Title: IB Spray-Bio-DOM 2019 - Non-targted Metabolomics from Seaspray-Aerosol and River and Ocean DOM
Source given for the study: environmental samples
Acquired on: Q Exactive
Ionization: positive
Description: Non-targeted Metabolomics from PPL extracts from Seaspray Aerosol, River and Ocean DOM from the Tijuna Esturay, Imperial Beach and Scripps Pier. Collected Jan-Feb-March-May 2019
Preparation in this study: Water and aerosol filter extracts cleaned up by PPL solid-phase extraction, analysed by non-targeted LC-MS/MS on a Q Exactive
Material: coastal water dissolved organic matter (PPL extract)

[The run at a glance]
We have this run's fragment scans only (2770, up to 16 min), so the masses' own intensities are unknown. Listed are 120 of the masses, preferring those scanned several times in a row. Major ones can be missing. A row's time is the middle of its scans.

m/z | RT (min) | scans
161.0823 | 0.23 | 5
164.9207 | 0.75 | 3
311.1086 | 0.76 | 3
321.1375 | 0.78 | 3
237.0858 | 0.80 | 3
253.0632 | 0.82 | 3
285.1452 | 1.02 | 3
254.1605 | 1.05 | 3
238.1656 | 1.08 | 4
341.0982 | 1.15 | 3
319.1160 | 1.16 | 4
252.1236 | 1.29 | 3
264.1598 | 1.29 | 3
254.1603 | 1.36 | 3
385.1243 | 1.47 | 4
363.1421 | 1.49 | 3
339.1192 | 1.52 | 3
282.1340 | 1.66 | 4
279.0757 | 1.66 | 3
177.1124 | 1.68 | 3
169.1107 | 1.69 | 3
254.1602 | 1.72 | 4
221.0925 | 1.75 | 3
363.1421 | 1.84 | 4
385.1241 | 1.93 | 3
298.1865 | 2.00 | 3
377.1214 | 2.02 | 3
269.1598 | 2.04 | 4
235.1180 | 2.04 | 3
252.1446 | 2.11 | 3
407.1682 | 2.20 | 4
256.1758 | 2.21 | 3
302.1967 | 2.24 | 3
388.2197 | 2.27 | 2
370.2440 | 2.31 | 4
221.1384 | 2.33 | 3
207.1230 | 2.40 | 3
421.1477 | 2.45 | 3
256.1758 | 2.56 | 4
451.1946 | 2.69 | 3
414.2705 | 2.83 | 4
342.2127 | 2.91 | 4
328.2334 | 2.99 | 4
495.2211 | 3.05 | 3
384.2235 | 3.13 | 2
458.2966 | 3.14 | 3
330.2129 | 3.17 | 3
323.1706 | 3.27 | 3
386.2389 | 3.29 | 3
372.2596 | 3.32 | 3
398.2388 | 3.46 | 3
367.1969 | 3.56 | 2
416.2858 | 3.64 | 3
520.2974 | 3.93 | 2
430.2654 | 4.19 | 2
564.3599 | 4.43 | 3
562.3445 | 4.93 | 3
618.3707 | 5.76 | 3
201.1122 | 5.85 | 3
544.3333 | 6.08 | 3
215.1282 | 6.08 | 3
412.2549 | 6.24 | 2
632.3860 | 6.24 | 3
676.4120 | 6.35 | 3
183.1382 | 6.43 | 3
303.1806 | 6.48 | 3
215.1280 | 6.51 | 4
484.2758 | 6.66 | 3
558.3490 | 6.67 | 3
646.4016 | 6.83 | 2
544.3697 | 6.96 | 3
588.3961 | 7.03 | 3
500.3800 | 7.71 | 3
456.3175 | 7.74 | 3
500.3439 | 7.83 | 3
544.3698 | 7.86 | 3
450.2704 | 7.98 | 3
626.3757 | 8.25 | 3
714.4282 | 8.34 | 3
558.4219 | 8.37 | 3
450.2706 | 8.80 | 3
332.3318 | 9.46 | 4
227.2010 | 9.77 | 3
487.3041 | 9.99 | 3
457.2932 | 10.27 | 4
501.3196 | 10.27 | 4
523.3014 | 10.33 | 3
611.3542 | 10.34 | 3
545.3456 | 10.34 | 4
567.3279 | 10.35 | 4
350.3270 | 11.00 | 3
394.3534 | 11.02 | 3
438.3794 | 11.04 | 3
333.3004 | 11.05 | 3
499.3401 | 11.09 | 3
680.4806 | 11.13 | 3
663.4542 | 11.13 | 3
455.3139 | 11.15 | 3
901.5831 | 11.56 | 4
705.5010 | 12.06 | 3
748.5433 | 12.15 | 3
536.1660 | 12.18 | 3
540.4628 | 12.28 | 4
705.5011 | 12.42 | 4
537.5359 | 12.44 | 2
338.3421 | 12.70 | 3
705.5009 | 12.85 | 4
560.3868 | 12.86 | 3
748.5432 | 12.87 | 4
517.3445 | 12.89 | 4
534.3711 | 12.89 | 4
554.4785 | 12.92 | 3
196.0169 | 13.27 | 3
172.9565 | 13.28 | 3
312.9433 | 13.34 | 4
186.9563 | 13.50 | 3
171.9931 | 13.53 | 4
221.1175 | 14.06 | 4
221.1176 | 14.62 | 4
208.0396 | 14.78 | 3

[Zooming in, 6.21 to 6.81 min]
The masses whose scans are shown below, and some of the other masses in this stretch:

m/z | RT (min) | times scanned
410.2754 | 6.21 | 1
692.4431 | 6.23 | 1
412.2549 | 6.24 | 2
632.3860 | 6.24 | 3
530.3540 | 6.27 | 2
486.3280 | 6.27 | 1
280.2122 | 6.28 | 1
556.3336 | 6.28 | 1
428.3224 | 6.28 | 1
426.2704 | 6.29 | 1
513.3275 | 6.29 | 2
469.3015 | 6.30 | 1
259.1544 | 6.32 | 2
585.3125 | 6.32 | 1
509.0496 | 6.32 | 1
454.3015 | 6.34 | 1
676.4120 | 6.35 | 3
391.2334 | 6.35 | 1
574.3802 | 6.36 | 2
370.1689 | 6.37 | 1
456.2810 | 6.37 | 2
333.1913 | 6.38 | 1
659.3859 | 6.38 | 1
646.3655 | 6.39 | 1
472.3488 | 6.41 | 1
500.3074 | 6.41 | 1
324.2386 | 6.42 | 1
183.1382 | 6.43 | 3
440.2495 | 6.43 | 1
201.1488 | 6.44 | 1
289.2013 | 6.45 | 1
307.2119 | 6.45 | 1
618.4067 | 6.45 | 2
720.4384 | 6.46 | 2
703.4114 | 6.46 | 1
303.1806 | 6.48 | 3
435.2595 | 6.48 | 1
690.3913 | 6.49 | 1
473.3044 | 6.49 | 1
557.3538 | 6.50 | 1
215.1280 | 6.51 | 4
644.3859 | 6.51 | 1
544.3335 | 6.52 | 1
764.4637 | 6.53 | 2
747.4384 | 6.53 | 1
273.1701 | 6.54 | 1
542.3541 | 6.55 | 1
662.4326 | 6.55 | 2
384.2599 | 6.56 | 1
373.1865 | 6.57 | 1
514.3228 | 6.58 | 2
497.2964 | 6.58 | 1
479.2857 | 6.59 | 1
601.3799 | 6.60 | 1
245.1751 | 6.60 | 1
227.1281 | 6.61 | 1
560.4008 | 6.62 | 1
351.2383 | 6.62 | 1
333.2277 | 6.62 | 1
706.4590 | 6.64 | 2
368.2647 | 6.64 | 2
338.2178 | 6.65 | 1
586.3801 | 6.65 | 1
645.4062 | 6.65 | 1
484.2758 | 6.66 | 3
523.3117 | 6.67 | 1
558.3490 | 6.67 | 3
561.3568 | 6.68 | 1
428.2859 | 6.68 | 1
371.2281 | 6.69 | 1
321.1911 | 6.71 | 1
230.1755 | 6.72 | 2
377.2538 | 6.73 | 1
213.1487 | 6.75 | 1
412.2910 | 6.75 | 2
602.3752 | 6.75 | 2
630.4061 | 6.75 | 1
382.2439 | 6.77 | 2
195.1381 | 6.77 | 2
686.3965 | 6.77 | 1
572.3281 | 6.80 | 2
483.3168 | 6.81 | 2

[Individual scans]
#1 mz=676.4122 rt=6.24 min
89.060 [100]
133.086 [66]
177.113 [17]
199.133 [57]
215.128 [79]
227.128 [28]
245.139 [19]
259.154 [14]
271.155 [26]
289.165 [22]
Likely formula C30H58O15 ([M+NH4]+, ion C30H62NO15+). Estimated probability 0.97.
Assigned peaks: 89.060 = C4H9O2+; 199.133 = C11H19O3+; 215.128 = C11H19O4+; 227.128 = C12H19O4+; 245.139 = C12H21O5+; 259.154 = C13H23O5+; 271.155 = C14H23O5+; 289.165 = C14H25O6+

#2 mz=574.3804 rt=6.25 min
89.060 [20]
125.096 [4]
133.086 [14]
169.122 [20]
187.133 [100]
Likely formula C26H52O12 ([M+NH4]+, ion C26H56NO12+). Estimated probability 0.99.
Assigned peaks: 89.060 = C4H9O2+; 125.096 = C8H13O+; 169.122 = C10H17O2+; 187.133 = C10H19O3+
Structure candidates for C26H52O12 [M+NH4]+, most likely first: O=C(CCCCCCCO)OCCOCCOCCOCCOCCOCCOCCOCCOCCO (in silico) (0.16); CCCCCC(O)CC(=O)OCCOCCOCCOCCOCCOCCOCCOCCOCCO (in silico) (0.03); something else (0.81)

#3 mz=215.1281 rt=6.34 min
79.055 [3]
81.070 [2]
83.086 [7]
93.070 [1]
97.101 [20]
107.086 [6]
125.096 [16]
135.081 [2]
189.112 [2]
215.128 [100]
Ion formula C11H19O4+; adduct and structure open. Estimated probability 1.00.
Assigned peaks: 79.055 = C6H7+; 81.070 = C6H9+; 83.086 = C6H11+; 93.070 = C7H9+; 97.101 = C7H13+; 107.086 = C8H11+; 125.096 = C8H13O+ loss of C3H6O3; 135.081 = C9H11O+; 189.112 = C9H17O4+ loss of C2H2; 215.128 = C11H19O4+ (precursor)

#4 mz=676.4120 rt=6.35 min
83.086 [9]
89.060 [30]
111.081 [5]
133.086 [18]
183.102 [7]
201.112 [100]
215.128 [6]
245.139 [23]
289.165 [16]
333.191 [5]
Likely formula C30H58O15 ([M+NH4]+, ion C30H62NO15+). Estimated probability 0.92.
Assigned peaks: 83.086 = C6H11+; 89.060 = C4H9O2+; 111.081 = C7H11O+; 183.102 = C10H15O3+; 201.112 = C10H17O4+; 215.128 = C11H19O4+; 245.139 = C12H21O5+; 289.165 = C14H25O6+; 333.191 = C16H29O7+
Structure candidates for C30H58O15 [M+NH4]+, most likely first: O=C(O)CCCCCCC(=O)OCCOCCOCCOCCOCCOCCOCCOCCOCCOCCOCCO (in silico) (0.07); O=C(CCCCCCC(=O)OCCOCCOCCOCCOCCOCCO)OCCOCCOCCOCCOCCO (in silico) (0.04); something else (0.89)

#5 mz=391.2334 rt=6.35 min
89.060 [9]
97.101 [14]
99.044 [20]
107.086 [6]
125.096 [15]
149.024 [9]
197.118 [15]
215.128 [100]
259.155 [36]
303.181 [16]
Ion formula probably C19H35O8+. Estimated probability 0.80.
Assigned peaks: 89.060 = C4H9O2+; 97.101 = C7H13+; 99.044 = C5H7O2+; 107.086 = C8H11+; 125.096 = C8H13O+; 149.024 = C8H5O3+; 197.118 = C11H17O3+; 215.128 = C11H19O4+; 259.155 = C13H23O5+; 303.181 = C15H27O6+ loss of C4H8O2

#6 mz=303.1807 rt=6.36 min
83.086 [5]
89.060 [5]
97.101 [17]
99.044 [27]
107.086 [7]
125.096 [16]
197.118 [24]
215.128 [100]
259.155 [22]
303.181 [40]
Ion formula C15H27O6+; adduct and structure open. Estimated probability 0.96.
Assigned peaks: 83.086 = C6H11+; 89.060 = C4H9O2+; 97.101 = C7H13+; 99.044 = C5H7O2+; 107.086 = C8H11+; 125.096 = C8H13O+; 197.118 = C11H17O3+; 215.128 = C11H19O4+ loss of C4H8O2; 259.155 = C13H23O5+ loss of C2H4O; 303.181 = C15H27O6+ (precursor)

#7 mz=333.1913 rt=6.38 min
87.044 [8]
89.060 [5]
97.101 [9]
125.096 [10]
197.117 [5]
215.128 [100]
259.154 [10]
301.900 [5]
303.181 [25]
Ion formula probably C16H29O7+. Estimated probability 0.81.
Assigned peaks: 87.044 = C4H7O2+; 89.060 = C4H9O2+; 97.101 = C7H13+; 125.096 = C8H13O+; 197.117 = C11H17O3+; 215.128 = C11H19O4+; 259.154 = C13H23O5+ loss of C3H6O2; 303.181 = C15H27O6+ loss of CH2O

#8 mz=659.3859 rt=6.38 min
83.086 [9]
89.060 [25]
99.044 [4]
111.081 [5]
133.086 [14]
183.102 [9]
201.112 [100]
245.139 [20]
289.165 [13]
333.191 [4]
Elutes with scan 1, and together they fit one molecule, C30H58O15, as [M+NH4]+ there and [M+H]+ here. So this ion is probably C30H59O15+.
Assigned peaks: 83.086 = C6H11+; 89.060 = C4H9O2+; 99.044 = C5H7O2+; 111.081 = C7H11O+; 183.102 = C10H15O3+; 201.112 = C10H17O4+; 245.139 = C12H21O5+; 289.165 = C14H25O6+; 333.191 = C16H29O7+

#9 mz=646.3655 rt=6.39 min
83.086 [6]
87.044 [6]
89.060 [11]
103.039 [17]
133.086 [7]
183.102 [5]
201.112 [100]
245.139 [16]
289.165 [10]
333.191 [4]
Likely formula C28H52O15 ([M+NH4]+, ion C28H56NO15+). Estimated probability 0.99. Likely class: Carboxylic acids and derivatives.
Assigned peaks: 83.086 = C6H11+; 87.044 = C4H7O2+; 89.060 = C4H9O2+; 103.039 = C4H7O3+; 183.102 = C10H15O3+; 201.112 = C10H17O4+; 245.139 = C12H21O5+; 289.165 = C14H25O6+; 333.191 = C16H29O7+
Structure candidates for C28H52O15 [M+NH4]+, most likely first: O=C(O)CCCCCCC(=O)OCCOCCOCCOCCOCCOCCOCCOCCOCCOCC(=O)O (in silico) (0.17); something else (0.83)

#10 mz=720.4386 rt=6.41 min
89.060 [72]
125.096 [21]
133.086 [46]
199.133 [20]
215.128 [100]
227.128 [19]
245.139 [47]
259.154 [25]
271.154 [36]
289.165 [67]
Likely formula C32H62O16 ([M+NH4]+, ion C32H66NO16+). Estimated probability 0.98.
Assigned peaks: 89.060 = C4H9O2+; 125.096 = C8H13O+; 199.133 = C11H19O3+; 215.128 = C11H19O4+; 227.128 = C12H19O4+; 245.139 = C12H21O5+; 259.154 = C13H23O5+; 271.154 = C14H23O5+; 289.165 = C14H25O6+

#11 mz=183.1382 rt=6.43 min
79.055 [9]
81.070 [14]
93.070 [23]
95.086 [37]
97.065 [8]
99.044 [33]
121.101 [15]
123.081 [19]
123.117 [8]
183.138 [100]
Ion formula C11H19O2+; adduct and structure open. Estimated probability 0.99.
Assigned peaks: 79.055 = C6H7+; 81.070 = C6H9+; 93.070 = C7H9+ loss of C4H10O2; 95.086 = C7H11+ loss of C4H8O2; 97.065 = C6H9O+ loss of C5H10O; 99.044 = C5H7O2+ loss of C6H12; 121.101 = C9H13+ loss of C2H6O2; 123.081 = C8H11O+ loss of C3H8O; 123.117 = C9H15+ loss of C2H4O2; 183.138 = C11H19O2+ (precursor)

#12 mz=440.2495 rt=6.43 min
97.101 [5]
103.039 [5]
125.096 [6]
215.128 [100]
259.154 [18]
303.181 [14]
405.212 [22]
Likely formula C19H34O10 ([M+NH4]+, ion C19H38NO10+). Estimated probability 0.98.
Assigned peaks: 97.101 = C7H13+; 103.039 = C4H7O3+; 125.096 = C8H13O+; 215.128 = C11H19O4+; 259.154 = C13H23O5+; 303.181 = C15H27O6+; 405.212 = C19H33O9+ loss of H2O + NH3

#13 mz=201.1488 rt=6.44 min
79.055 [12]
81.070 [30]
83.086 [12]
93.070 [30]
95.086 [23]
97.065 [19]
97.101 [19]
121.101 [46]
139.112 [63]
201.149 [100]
Ion formula C11H21O3+; adduct and structure open. Estimated probability 1.00.
Assigned peaks: 79.055 = C6H7+; 81.070 = C6H9+; 83.086 = C6H11+; 93.070 = C7H9+; 95.086 = C7H11+; 97.065 = C6H9O+; 97.101 = C7H13+; 121.101 = C9H13+; 139.112 = C9H15O+ loss of C2H6O2; 201.149 = C11H21O3+ (precursor)

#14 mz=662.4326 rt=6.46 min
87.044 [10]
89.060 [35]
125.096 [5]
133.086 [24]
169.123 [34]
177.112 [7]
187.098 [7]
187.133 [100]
Likely formula C30H60O14 ([M+NH4]+, ion C30H64NO14+). Estimated probability 0.99. Likely class: Fatty Acyls.
Assigned peaks: 87.044 = C4H7O2+; 89.060 = C4H9O2+; 125.096 = C8H13O+; 169.123 = C10H17O2+; 187.133 = C10H19O3+
Structure candidates for C30H60O14 [M+NH4]+, most likely first: O=C(CCCCCCCO)OCCOCCOCCOCCOCCOCCOCCOCCOCCOCCOCCO (in silico) (0.16); something else (0.84)

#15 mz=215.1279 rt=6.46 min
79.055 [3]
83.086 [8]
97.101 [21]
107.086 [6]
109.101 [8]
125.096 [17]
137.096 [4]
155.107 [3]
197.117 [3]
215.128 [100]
Ion formula C11H19O4+; adduct and structure open. Estimated probability 1.00.
Assigned peaks: 79.055 = C6H7+; 83.086 = C6H11+; 97.101 = C7H13+; 107.086 = C8H11+; 109.101 = C8H13+; 125.096 = C8H13O+ loss of C3H6O3; 137.096 = C9H13O+ loss of C2H6O3; 155.107 = C9H15O2+ loss of C2H4O2; 197.117 = C11H17O3+ loss of H2O; 215.128 = C11H19O4+ (precursor)

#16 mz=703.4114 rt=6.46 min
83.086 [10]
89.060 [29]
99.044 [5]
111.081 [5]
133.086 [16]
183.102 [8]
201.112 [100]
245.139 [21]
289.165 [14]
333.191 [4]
Comes out with scan 10, and the two masses fit one molecule, C32H62O16, as [M+NH4]+ there and [M+H]+ here. The ion is then C32H63O16+.
Assigned peaks: 83.086 = C6H11+; 89.060 = C4H9O2+; 99.044 = C5H7O2+; 111.081 = C7H11O+; 183.102 = C10H15O3+; 201.112 = C10H17O4+; 245.139 = C12H21O5+; 289.165 = C14H25O6+; 333.191 = C16H29O7+

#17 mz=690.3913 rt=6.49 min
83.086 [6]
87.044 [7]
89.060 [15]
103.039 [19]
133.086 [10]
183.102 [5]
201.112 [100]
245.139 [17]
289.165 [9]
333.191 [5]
Likely formula C30H56O16 ([M+NH4]+, ion C30H60NO16+). Estimated probability 0.98.
Assigned peaks: 83.086 = C6H11+; 87.044 = C4H7O2+; 89.060 = C4H9O2+; 103.039 = C4H7O3+; 183.102 = C10H15O3+; 201.112 = C10H17O4+; 245.139 = C12H21O5+; 289.165 = C14H25O6+; 333.191 = C16H29O7+
Structure candidates for C30H56O16 [M+NH4]+, most likely first: O=C(O)CCCCCCC(=O)OCCOCCOCCOCCOCCOCCOCCOCCOCCOCCOCC(=O)O (in silico) (0.16); something else (0.84)

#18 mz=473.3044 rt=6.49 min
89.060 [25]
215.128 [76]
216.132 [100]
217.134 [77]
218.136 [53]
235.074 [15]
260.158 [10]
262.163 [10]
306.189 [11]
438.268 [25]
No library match. No confident formula. Precursor loses H2O + NH3 to 438.268. Small ions: 89.060 C4H9O2+.

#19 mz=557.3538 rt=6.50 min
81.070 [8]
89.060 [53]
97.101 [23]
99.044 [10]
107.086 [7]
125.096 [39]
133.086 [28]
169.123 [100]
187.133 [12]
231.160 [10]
Ion formula C26H53O12+; adduct and structure open. Estimated probability 1.00.
Assigned peaks: 81.070 = C6H9+; 89.060 = C4H9O2+; 97.101 = C7H13+; 99.044 = C5H7O2+; 107.086 = C8H11+; 125.096 = C8H13O+; 169.123 = C10H17O2+; 187.133 = C10H19O3+; 231.160 = C12H23O4+

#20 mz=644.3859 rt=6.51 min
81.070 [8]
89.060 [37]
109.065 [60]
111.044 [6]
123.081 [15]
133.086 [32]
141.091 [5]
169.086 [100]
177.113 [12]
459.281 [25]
Ion formula probably C29H58NO14+. Estimated probability 0.51.
Assigned peaks: 81.070 = C6H9+; 89.060 = C4H9O2+; 109.065 = C7H9O+; 111.044 = C6H7O2+; 123.081 = C8H11O+; 141.091 = C8H13O2+; 169.086 = C9H13O3+; 459.281 = C20H43O11+

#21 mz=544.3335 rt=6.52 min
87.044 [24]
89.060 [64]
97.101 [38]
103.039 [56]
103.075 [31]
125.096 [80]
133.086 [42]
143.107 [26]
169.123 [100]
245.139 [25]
Likely formula C24H46O12 ([M+NH4]+, ion C24H50NO12+). Estimated probability 0.99.
Assigned peaks: 87.044 = C4H7O2+; 89.060 = C4H9O2+; 97.101 = C7H13+; 103.039 = C4H7O3+; 103.075 = C5H11O2+; 125.096 = C8H13O+; 143.107 = C8H15O2+; 169.123 = C10H17O2+; 245.139 = C12H21O5+

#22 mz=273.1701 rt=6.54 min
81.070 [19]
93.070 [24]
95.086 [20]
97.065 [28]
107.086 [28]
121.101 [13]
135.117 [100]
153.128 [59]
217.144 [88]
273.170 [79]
Likely formula C14H24O5 ([M+H]+, ion C14H25O5+). Estimated probability 0.85.
Assigned peaks: 81.070 = C6H9+; 93.070 = C7H9+; 95.086 = C7H11+; 97.065 = C6H9O+; 107.086 = C8H11+; 121.101 = C9H13+; 135.117 = C10H15+; 153.128 = C10H17O+; 217.144 = C11H21O4+ loss of C3H4O; 273.170 = C14H25O5+ (precursor)

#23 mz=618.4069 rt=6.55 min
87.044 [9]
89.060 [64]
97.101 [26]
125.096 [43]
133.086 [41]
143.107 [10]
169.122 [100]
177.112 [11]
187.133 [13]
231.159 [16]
Likely formula C28H56O13 ([M+NH4]+, ion C28H60NO13+). Estimated probability 0.99.
Assigned peaks: 87.044 = C4H7O2+; 89.060 = C4H9O2+; 97.101 = C7H13+; 125.096 = C8H13O+; 143.107 = C8H15O2+; 169.122 = C10H17O2+; 187.133 = C10H19O3+; 231.159 = C12H23O4+

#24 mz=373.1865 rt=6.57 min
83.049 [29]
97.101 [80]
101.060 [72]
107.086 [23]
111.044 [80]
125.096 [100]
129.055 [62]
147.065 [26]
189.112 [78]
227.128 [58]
Ion formula probably C18H29O8+. This ion alone may not settle the call. Estimated probability 0.72.
Assigned peaks: 83.049 = C5H7O+; 97.101 = C7H13+; 101.060 = C5H9O2+; 107.086 = C8H11+; 111.044 = C6H7O2+; 125.096 = C8H13O+; 129.055 = C6H9O3+; 147.065 = C6H11O4+; 189.112 = C9H17O4+; 227.128 = C12H19O4+

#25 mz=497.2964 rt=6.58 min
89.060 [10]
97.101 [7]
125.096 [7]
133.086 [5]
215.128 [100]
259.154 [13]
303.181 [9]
Likely formula C23H44O11 ([M+H]+, ion C23H45O11+). Estimated probability 0.86.
Assigned peaks: 89.060 = C4H9O2+; 97.101 = C7H13+; 125.096 = C8H13O+; 215.128 = C11H19O4+; 259.154 = C13H23O5+; 303.181 = C15H27O6+
Structure candidates for C23H44O11 [M+H]+, most likely first: O=C(CCCCCCCC(=O)OCCOCCOCCOCCO)OCCOCCOCCO (in silico) (0.08); O=C(O)CCCCCCCC(=O)OCCOCCOCCOCCOCCOCCOCCO (in silico) (0.05); something else (0.87)

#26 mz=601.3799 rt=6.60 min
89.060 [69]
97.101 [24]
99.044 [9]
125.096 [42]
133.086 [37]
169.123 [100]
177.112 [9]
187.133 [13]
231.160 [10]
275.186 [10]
Ion formula C28H57O13+; adduct and structure open. Estimated probability 0.99. Likely class: Fatty Acyls.
Assigned peaks: 89.060 = C4H9O2+; 97.101 = C7H13+; 99.044 = C5H7O2+; 125.096 = C8H13O+; 169.123 = C10H17O2+; 187.133 = C10H19O3+; 231.160 = C12H23O4+; 275.186 = C14H27O5+

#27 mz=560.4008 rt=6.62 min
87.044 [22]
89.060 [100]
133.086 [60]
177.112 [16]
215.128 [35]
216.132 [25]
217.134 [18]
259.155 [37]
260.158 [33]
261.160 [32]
Likely formula C26H54O11 ([M+NH4]+, ion C26H58NO11+). Estimated probability 0.97.
Assigned peaks: 87.044 = C4H7O2+; 89.060 = C4H9O2+; 215.128 = C11H19O4+; 259.155 = C13H23O5+

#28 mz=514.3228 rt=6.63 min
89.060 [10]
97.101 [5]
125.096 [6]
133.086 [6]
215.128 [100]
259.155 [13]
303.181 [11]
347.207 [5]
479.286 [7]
Appears at about the same time as scan 25, and the two masses fit one molecule, C23H44O11, as [M+H]+ there and [M+NH4]+ here. So this ion is probably C23H48NO11+.
Assigned peaks: 89.060 = C4H9O2+; 97.101 = C7H13+; 125.096 = C8H13O+; 215.128 = C11H19O4+; 259.155 = C13H23O5+; 479.286 = C23H43O10+ loss of H2O + NH3
Structure candidates for C23H44O11 [M+NH4]+, most likely first: O=C(O)CCCCCCCC(=O)OCCOCCOCCOCCOCCOCCOCCO (in silico) (0.15); O=C(CCCCCCCC(=O)OCCOCCOCCOCCO)OCCOCCOCCO (in silico) (0.07); something else (0.78)

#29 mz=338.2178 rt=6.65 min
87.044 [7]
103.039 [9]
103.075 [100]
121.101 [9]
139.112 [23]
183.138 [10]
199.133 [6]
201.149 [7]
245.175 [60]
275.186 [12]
Likely formula C15H28O7 ([M+NH4]+, ion C15H32NO7+). Estimated probability 0.93.
Assigned peaks: 87.044 = C4H7O2+; 103.039 = C4H7O3+; 103.075 = C5H11O2+; 121.101 = C9H13+; 139.112 = C9H15O+; 183.138 = C11H19O2+; 201.149 = C11H21O3+; 245.175 = C13H25O4+ loss of C2H7NO3; 275.186 = C14H27O5+ loss of CH5NO2

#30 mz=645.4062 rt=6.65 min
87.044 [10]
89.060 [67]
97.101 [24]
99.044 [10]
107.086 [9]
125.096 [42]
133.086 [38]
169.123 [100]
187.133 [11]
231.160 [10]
Ion formula probably C30H61O14+. Estimated probability 0.53.
Assigned peaks: 87.044 = C4H7O2+; 89.060 = C4H9O2+; 97.101 = C7H13+; 99.044 = C5H7O2+; 107.086 = C8H11+; 125.096 = C8H13O+; 169.123 = C10H17O2+; 187.133 = C10H19O3+; 231.160 = C12H23O4+

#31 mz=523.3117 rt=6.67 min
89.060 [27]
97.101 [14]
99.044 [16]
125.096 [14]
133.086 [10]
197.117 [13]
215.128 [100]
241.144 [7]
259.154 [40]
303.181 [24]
Ion formula C25H47O11+; adduct and structure open. This ion alone may not settle the call. Estimated probability 0.95.
Assigned peaks: 89.060 = C4H9O2+; 97.101 = C7H13+; 99.044 = C5H7O2+; 125.096 = C8H13O+; 197.117 = C11H17O3+; 215.128 = C11H19O4+; 241.144 = C13H21O4+; 259.154 = C13H23O5+; 303.181 = C15H27O6+

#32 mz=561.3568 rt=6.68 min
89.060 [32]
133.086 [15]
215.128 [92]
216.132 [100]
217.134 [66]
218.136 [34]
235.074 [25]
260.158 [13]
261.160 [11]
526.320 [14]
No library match. No confident formula. Precursor loses H2O + NH3 to 526.320. Small ions: 89.060 C4H9O2+.

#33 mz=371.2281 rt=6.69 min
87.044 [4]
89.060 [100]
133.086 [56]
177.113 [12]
[M+H]+ of C16H34O9; best candidate, uncertain: Octaethylene glycol, OCCOCCOCCOCCOCCOCCOCCOCCO. Estimated probability 0.70. Likely class: Organooxygen compounds.
Assigned peaks: 87.044 = C4H7O2+; 89.060 = C4H9O2+
Structure candidates for C16H34O9 [M+H]+, most likely first: Octaethylene glycol, OCCOCCOCCOCCOCCOCCOCCOCCO (0.70); something else (0.30)

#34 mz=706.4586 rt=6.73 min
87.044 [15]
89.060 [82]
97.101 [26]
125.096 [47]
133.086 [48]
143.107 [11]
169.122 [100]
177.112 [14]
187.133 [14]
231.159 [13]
Likely formula C32H64O15 ([M+NH4]+, ion C32H68NO15+). Estimated probability 0.95.
Assigned peaks: 87.044 = C4H7O2+; 89.060 = C4H9O2+; 97.101 = C7H13+; 125.096 = C8H13O+; 143.107 = C8H15O2+; 169.122 = C10H17O2+; 187.133 = C10H19O3+; 231.159 = C12H23O4+

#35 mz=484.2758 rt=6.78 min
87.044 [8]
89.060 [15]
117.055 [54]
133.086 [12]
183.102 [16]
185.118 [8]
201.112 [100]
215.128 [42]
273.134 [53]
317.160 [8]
Likely formula C21H38O11 ([M+NH4]+, ion C21H42NO11+). Estimated probability 0.95.
Assigned peaks: 87.044 = C4H7O2+; 89.060 = C4H9O2+; 117.055 = C5H9O3+; 183.102 = C10H15O3+; 185.118 = C10H17O3+; 201.112 = C10H17O4+; 215.128 = C11H19O4+

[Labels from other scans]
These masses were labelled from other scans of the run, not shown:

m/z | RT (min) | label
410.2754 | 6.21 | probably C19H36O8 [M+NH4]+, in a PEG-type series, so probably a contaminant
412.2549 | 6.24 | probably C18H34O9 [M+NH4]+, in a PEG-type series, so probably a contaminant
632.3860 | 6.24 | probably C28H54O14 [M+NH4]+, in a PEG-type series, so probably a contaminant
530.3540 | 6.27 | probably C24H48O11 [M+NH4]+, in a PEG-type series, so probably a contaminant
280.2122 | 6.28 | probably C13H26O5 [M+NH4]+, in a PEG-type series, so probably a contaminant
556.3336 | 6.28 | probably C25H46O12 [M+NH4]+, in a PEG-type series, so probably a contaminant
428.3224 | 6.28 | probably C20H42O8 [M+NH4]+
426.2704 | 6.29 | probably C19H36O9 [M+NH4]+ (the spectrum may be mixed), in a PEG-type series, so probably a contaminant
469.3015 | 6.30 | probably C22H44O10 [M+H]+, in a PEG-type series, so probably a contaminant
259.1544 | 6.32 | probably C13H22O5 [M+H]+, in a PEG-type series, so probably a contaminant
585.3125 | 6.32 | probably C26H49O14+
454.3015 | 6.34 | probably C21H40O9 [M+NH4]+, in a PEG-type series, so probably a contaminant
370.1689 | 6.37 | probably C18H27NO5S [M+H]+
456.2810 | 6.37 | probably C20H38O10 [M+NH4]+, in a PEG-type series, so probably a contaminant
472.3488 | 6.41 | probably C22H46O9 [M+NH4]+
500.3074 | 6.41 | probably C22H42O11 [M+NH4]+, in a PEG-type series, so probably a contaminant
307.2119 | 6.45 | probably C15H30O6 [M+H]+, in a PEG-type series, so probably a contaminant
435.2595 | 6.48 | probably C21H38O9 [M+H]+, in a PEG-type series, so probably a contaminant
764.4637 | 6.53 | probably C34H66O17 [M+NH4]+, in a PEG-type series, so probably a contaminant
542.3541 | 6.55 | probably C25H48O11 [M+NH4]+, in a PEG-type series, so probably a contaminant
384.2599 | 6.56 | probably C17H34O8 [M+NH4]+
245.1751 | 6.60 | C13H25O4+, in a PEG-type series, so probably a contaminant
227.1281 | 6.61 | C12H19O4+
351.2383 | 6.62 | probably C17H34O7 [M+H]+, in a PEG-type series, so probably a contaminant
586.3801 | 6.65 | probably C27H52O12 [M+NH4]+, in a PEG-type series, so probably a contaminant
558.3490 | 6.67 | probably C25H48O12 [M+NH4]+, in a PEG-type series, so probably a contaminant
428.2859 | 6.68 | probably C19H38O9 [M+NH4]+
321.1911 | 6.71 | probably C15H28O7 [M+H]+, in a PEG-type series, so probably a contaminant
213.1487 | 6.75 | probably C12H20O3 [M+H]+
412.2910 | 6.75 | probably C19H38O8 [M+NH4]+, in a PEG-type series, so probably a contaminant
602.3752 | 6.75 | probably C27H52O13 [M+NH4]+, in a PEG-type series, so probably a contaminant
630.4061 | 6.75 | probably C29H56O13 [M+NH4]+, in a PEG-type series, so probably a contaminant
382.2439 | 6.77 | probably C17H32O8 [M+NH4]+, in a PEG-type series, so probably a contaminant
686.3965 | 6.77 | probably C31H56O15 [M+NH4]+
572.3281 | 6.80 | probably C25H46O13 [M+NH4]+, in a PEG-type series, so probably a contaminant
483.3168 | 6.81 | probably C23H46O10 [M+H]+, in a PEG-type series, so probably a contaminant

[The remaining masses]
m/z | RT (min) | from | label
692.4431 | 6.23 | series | probably a PEG-type polymer or detergent, one of a series with steps of C2H4O
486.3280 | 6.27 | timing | probably [M+NH4]+ of the molecule that gives 469.3015 (C22H44O10), in a PEG-type series, so probably a contaminant
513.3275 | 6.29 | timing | probably [M+H]+ of the molecule that gives 530.3540 (C24H48O11), in a PEG-type series, so probably a contaminant
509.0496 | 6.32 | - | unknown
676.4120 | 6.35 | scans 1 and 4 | probably C30H58O15 [M+NH4]+, in a PEG-type series, so probably a contaminant
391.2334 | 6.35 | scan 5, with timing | probably [M+H-H2O]+ of the molecule that gives 426.2704 (C19H36O9), in a PEG-type series, so probably a contaminant
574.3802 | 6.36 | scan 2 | probably C26H52O12 [M+NH4]+, in a PEG-type series, so probably a contaminant
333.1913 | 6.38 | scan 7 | tentatively C16H29O7+
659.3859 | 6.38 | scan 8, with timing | probably [M+H]+ of the molecule that gives 676.4120 (C30H58O15), in a PEG-type series, so probably a contaminant
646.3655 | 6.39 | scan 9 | probably C28H52O15 [M+NH4]+, in a PEG-type series, so probably a contaminant
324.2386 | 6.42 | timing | probably [M+NH4]+ of the molecule that gives 307.2119 (C15H30O6), in a PEG-type series, so probably a contaminant
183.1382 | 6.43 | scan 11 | C11H19O2+
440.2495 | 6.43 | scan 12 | probably C19H34O10 [M+NH4]+, in a PEG-type series, so probably a contaminant
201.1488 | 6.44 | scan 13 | C11H21O3+, in a PEG-type series, so probably a contaminant
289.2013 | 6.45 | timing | probably [M+H-H2O]+ of the molecule that gives 307.2119 (C15H30O6), in a PEG-type series, so probably a contaminant
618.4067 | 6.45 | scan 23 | probably C28H56O13 [M+NH4]+, in a PEG-type series, so probably a contaminant
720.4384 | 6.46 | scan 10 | probably C32H62O16 [M+NH4]+, in a PEG-type series, so probably a contaminant
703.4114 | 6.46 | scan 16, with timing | probably [M+H]+ of the molecule that gives 720.4384 (C32H62O16), in a PEG-type series, so probably a contaminant
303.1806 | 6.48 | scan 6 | C15H27O6+, in a PEG-type series, so probably a contaminant
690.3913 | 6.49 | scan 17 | probably C30H56O16 [M+NH4]+, in a PEG-type series, so probably a contaminant
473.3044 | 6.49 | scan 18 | unknown
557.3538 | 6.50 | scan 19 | C26H53O12+, in a PEG-type series, so probably a contaminant
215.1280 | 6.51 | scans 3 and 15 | C11H19O4+, in a PEG-type series, so probably a contaminant
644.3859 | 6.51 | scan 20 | tentatively C29H58NO14+, in a PEG-type series, so probably a contaminant
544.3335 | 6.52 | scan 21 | probably C24H46O12 [M+NH4]+, in a PEG-type series, so probably a contaminant
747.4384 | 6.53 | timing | probably [M+H]+ of the molecule that gives 764.4637 (C34H66O17), in a PEG-type series, so probably a contaminant
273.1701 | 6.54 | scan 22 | probably C14H24O5 [M+H]+
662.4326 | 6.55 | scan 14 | probably C30H60O14 [M+NH4]+, in a PEG-type series, so probably a contaminant
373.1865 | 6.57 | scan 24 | tentatively C18H29O8+
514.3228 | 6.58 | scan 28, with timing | probably [M+NH4]+ of the molecule that gives 497.2964 (C23H44O11), in a PEG-type series, so probably a contaminant
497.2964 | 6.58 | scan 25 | probably C23H44O11 [M+H]+, in a PEG-type series, so probably a contaminant
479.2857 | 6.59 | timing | probably [M+H-H2O]+ of the molecule that gives 497.2964 (C23H44O11), in a PEG-type series, so probably a contaminant
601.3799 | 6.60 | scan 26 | C28H57O13+, in a PEG-type series, so probably a contaminant
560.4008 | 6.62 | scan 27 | probably C26H54O11 [M+NH4]+
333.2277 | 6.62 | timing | probably [M+H-H2O]+ of the molecule that gives 351.2383 (C17H34O7), in a PEG-type series, so probably a contaminant
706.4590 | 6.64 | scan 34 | probably C32H64O15 [M+NH4]+, in a PEG-type series, so probably a contaminant
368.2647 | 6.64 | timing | probably [M+NH4]+ of the molecule that gives 351.2383 (C17H34O7), in a PEG-type series, so probably a contaminant
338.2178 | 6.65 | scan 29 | probably C15H28O7 [M+NH4]+, in a PEG-type series, so probably a contaminant
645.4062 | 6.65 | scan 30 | tentatively C30H61O14+, in a PEG-type series, so probably a contaminant
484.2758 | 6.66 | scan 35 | probably C21H38O11 [M+NH4]+, in a PEG-type series, so probably a contaminant
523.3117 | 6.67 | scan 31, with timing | probably [M+H-H2O]+ of the molecule that gives 558.3490 (C25H48O12), in a PEG-type series, so probably a contaminant
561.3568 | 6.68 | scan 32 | unknown
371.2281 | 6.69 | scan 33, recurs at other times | tentatively Octaethylene glycol, C16H34O9 [M+H]+, usually a lab contaminant (perhaps background, or a peak's tail)
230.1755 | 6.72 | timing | probably [M+NH4]+ of the molecule that gives 213.1487 (C12H20O3)
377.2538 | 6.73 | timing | probably [M+H-H2O]+ of the molecule that gives 412.2910 (C19H38O8), in a PEG-type series, so probably a contaminant
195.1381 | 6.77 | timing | probably [M+H-H2O]+ of the molecule that gives 213.1487 (C12H20O3)

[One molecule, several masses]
- At 6.27 min, 2 masses probably come from one molecule, C24H48O11, in a PEG-type series, so probably a contaminant: 530.3540 [M+NH4]+ and 513.3275 [M+H]+.
- At 6.29 min, 2 masses probably come from one molecule, C19H36O9, in a PEG-type series, so probably a contaminant: 426.2704 [M+NH4]+ and 391.2334 [M+H-H2O]+.
- At 6.30 min, 2 masses probably come from one molecule, C22H44O10, in a PEG-type series, so probably a contaminant: 469.3015 [M+H]+ and 486.3280 [M+NH4]+.
- At 6.35 min, 2 masses probably come from one molecule, C30H58O15, in a PEG-type series, so probably a contaminant: 676.4120 [M+NH4]+ and 659.3859 [M+H]+.
- At 6.45 min, 3 masses probably come from one molecule, C15H30O6, in a PEG-type series, so probably a contaminant: 307.2119 [M+H]+, 324.2386 [M+NH4]+ and 289.2013 [M+H-H2O]+.
- At 6.46 min, 2 masses probably come from one molecule, C32H62O16, in a PEG-type series, so probably a contaminant: 720.4384 [M+NH4]+ and 703.4114 [M+H]+.
- At 6.53 min, 2 masses probably come from one molecule, C34H66O17, in a PEG-type series, so probably a contaminant: 764.4637 [M+NH4]+ and 747.4384 [M+H]+.
- At 6.58 min, 3 masses probably come from one molecule, C23H44O11, in a PEG-type series, so probably a contaminant: 497.2964 [M+H]+, 514.3228 [M+NH4]+ and 479.2857 [M+H-H2O]+.
- At 6.62 min, 3 masses probably come from one molecule, C17H34O7, in a PEG-type series, so probably a contaminant: 351.2383 [M+H]+, 368.2647 [M+NH4]+ and 333.2277 [M+H-H2O]+.
- At 6.67 min, 2 masses probably come from one molecule, C25H48O12, in a PEG-type series, so probably a contaminant: 558.3490 [M+NH4]+ and 523.3117 [M+H-H2O]+.
- At 6.75 min, 3 masses probably come from one molecule, C12H20O3: 213.1487 [M+H]+, 230.1755 [M+NH4]+ and 195.1381 [M+H-H2O]+.
- At 6.75 min, 2 masses probably come from one molecule, C19H38O8, in a PEG-type series, so probably a contaminant: 412.2910 [M+NH4]+ and 377.2538 [M+H-H2O]+.